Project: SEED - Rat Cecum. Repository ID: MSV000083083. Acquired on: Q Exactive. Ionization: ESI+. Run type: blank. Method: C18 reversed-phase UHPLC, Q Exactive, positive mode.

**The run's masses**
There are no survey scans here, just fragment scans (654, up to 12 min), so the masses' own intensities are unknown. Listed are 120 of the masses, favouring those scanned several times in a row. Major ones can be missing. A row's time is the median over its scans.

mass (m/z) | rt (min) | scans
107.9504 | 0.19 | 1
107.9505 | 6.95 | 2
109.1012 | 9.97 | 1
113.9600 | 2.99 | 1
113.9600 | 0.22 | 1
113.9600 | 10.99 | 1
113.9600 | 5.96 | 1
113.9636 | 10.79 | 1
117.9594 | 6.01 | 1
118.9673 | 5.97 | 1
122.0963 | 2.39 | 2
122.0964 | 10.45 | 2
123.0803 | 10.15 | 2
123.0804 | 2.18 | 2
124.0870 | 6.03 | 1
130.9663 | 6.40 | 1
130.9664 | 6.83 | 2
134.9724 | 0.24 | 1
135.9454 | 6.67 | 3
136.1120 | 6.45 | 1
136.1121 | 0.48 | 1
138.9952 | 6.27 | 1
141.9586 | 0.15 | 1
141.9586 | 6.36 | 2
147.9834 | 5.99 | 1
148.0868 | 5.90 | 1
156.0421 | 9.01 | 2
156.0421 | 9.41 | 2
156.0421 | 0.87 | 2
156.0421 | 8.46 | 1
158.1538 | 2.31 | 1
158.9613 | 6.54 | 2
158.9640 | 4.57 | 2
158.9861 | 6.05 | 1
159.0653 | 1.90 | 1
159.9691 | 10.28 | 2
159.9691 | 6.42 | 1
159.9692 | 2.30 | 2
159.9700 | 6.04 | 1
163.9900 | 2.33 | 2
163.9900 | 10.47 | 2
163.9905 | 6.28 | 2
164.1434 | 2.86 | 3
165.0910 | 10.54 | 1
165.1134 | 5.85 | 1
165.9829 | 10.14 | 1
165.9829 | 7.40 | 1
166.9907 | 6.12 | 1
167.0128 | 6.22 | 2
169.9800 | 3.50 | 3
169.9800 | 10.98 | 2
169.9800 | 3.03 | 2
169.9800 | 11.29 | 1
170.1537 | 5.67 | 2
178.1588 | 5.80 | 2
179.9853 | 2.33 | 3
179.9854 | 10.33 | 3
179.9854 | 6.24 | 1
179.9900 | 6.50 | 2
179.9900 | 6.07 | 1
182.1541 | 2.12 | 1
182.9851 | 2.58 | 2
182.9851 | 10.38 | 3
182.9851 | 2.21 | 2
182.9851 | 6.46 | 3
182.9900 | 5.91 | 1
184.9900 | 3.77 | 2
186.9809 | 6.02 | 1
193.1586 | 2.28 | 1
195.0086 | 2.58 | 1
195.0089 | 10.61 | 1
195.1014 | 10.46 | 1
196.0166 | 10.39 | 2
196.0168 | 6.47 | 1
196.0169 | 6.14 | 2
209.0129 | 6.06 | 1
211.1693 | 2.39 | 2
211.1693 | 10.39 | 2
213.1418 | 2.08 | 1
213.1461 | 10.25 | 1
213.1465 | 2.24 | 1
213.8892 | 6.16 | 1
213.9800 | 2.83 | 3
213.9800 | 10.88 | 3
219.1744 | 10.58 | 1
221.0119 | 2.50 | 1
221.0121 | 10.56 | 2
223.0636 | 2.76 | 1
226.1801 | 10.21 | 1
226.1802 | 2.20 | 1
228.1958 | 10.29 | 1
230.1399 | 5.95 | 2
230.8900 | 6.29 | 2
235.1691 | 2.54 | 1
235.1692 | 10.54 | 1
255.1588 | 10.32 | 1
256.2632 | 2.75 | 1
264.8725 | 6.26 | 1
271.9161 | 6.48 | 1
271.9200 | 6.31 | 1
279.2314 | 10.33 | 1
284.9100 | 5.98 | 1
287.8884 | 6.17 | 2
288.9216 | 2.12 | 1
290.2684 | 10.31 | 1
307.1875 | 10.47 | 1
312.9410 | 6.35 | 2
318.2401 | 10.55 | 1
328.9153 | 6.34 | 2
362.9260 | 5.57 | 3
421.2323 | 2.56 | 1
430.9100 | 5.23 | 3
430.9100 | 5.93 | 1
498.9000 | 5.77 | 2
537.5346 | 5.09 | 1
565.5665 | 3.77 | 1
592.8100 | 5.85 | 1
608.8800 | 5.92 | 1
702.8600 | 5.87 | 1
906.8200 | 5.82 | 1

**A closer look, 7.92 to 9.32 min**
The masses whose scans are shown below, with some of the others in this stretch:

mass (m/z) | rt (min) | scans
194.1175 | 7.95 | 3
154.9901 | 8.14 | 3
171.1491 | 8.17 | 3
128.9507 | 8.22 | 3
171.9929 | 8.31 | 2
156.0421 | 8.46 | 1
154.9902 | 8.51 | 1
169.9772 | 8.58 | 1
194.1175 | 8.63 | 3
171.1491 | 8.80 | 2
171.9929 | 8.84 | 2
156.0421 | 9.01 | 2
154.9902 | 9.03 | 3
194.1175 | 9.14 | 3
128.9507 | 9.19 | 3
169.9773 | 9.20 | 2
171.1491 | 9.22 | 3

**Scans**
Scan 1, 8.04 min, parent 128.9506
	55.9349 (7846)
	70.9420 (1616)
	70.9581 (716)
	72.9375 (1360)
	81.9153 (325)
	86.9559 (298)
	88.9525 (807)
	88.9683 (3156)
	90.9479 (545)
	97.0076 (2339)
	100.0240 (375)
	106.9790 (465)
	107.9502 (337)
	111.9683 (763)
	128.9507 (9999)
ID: Reads as inorganic or metal-containing ion.

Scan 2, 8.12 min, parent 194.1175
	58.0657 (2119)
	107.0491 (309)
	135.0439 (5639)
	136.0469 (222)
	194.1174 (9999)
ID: [M]+ of C11H16NO2; a weak lead is (4-carboxyphenyl)methyl-trimethylazanium, C[N+](C)(C)Cc1ccc(C(=O)O)cc1 or something close to it.
Assigned peaks: 194.1174 = C11H16NO2+ precursor; 135.0439 = C8H7O2+; 107.0491 = C7H7O+; 58.0657 = C3H8N+
Candidates for C11H16NO2 [M]+, with the chance of each: (4-carboxyphenyl)methyl-trimethylazanium, C[N+](C)(C)Cc1ccc(C(=O)O)cc1: 44%; (3-carboxyphenyl)methyl-trimethylazanium, C[N+](C)(C)Cc1cccc(C(=O)O)c1: 6%; other: 50%

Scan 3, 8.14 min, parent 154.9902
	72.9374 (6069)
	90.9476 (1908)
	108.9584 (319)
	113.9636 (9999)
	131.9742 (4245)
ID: Reads as inorganic or metal-containing ion.

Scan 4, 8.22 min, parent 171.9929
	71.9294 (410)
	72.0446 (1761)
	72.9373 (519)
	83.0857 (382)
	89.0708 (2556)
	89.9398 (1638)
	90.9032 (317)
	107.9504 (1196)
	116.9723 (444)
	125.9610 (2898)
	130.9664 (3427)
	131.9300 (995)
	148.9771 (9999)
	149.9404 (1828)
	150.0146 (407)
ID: Reads as inorganic or metal-containing ion.

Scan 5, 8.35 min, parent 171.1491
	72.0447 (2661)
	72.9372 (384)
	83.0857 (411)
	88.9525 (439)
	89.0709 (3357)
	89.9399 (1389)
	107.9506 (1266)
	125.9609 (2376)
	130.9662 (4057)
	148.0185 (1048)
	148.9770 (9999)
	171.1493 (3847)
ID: Tentative composition C9H19N2O+. Some main peaks are unassigned, so the spectrum may be mixed.

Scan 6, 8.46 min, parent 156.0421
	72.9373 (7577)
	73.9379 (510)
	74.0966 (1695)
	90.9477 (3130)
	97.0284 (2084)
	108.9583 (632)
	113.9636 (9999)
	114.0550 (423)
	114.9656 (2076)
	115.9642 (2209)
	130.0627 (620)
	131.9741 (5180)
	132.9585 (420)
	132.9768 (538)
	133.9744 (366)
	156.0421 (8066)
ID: Unknown.

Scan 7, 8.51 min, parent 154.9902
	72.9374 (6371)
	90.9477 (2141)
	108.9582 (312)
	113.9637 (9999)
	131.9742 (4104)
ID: Reads as inorganic or metal-containing ion.

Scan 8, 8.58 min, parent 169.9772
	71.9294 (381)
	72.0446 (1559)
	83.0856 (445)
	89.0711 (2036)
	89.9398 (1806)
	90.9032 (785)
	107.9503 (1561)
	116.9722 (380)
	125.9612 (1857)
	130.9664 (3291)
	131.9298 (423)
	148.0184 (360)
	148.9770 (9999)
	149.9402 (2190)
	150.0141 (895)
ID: Reads as inorganic or metal-containing ion.

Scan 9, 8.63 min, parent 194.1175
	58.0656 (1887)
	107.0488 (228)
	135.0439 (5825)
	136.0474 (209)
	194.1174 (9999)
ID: [M]+ of C11H16NO2; a weak lead is (4-carboxyphenyl)methyl-trimethylazanium, C[N+](C)(C)Cc1ccc(C(=O)O)cc1 or something close to it.
Assigned peaks: 194.1174 = C11H16NO2+ precursor; 135.0439 = C8H7O2+; 58.0656 = C3H8N+
Candidates for C11H16NO2 [M]+, with the chance of each: (4-carboxyphenyl)methyl-trimethylazanium, C[N+](C)(C)Cc1ccc(C(=O)O)cc1: 44%; (3-carboxyphenyl)methyl-trimethylazanium, C[N+](C)(C)Cc1cccc(C(=O)O)c1: 6%; other: 50%

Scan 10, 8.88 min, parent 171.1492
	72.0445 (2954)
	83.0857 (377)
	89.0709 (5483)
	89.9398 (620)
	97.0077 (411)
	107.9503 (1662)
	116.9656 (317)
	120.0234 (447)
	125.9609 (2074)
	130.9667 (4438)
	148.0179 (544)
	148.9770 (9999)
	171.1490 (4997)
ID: Tentative composition C9H19N2O+. Some main peaks are unassigned, so the spectrum may be mixed.

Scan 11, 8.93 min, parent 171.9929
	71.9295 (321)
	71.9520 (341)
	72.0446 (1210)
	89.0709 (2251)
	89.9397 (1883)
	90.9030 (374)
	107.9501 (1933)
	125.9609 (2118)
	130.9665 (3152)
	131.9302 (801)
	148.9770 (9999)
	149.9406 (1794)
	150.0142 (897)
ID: Reads as inorganic or metal-containing ion.

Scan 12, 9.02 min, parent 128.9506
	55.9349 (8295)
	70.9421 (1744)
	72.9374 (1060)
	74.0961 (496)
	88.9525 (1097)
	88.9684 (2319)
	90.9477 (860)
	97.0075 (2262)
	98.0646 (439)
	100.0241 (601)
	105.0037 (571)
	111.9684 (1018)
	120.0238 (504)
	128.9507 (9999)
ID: Reads as inorganic or metal-containing ion.

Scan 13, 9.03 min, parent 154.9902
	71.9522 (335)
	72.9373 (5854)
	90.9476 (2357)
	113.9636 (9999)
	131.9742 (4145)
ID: Reads as inorganic or metal-containing ion.

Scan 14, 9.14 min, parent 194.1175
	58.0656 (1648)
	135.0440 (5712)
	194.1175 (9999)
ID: [M]+ of C11H16NO2; a weak lead is (4-carboxyphenyl)methyl-trimethylazanium, C[N+](C)(C)Cc1ccc(C(=O)O)cc1 or something close to it.
Assigned peaks: 194.1175 = C11H16NO2+ precursor; 135.0440 = C8H7O2+; 58.0656 = C3H8N+
Candidates for C11H16NO2 [M]+, with the chance of each: (4-carboxyphenyl)methyl-trimethylazanium, C[N+](C)(C)Cc1ccc(C(=O)O)cc1: 44%; (3-carboxyphenyl)methyl-trimethylazanium, C[N+](C)(C)Cc1cccc(C(=O)O)c1: 6%; other: 50%

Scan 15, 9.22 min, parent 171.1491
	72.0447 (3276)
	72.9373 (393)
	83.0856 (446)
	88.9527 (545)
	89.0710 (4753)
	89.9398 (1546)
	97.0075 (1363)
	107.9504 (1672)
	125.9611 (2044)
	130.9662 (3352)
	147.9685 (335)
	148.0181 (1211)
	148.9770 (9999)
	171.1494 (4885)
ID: Tentative composition C9H19N2O+. Some main peaks are unassigned, so the spectrum may be mixed.

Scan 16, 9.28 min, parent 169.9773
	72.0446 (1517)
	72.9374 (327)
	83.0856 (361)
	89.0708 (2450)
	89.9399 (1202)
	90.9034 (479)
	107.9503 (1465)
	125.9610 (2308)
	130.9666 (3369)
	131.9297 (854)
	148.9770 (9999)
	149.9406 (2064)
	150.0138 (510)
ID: Reads as inorganic or metal-containing ion.

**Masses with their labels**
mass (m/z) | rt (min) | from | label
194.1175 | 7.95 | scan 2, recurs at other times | tentatively (4-carboxyphenyl)methyl-trimethylazanium or an isomer, C11H16NO2 [M]+, usually a lab contaminant (perhaps background, or a peak's tail)
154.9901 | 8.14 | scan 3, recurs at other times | probably an inorganic or metal-containing ion (perhaps background, or a peak's tail)
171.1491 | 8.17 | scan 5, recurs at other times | tentatively C9H19N2O+ (the spectrum may be mixed) (perhaps background, or a peak's tail)
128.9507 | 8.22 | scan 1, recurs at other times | probably an inorganic or metal-containing ion (perhaps background, or a peak's tail)
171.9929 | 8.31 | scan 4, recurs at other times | probably an inorganic or metal-containing ion (perhaps background, or a peak's tail)
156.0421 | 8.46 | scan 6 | no label
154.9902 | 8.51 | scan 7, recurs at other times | probably an inorganic or metal-containing ion (perhaps background, or a peak's tail)
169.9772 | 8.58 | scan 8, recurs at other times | probably an inorganic or metal-containing ion (perhaps background, or a peak's tail)
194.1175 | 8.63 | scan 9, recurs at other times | tentatively (4-carboxyphenyl)methyl-trimethylazanium or an isomer, C11H16NO2 [M]+, usually a lab contaminant (perhaps background, or a peak's tail)
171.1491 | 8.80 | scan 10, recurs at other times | tentatively C9H19N2O+ (the spectrum may be mixed) (perhaps background, or a peak's tail)
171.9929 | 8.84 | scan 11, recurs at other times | probably an inorganic or metal-containing ion (perhaps background, or a peak's tail)
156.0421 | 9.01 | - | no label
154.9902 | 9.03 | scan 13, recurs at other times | probably an inorganic or metal-containing ion (perhaps background, or a peak's tail)
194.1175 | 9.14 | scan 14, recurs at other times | tentatively (4-carboxyphenyl)methyl-trimethylazanium or an isomer, C11H16NO2 [M]+, usually a lab contaminant (perhaps background, or a peak's tail)
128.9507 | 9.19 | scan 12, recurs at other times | probably an inorganic or metal-containing ion (perhaps background, or a peak's tail)
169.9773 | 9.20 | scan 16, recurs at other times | probably an inorganic or metal-containing ion (perhaps background, or a peak's tail)
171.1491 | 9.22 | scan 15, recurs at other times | tentatively C9H19N2O+ (the spectrum may be mixed) (perhaps background, or a peak's tail)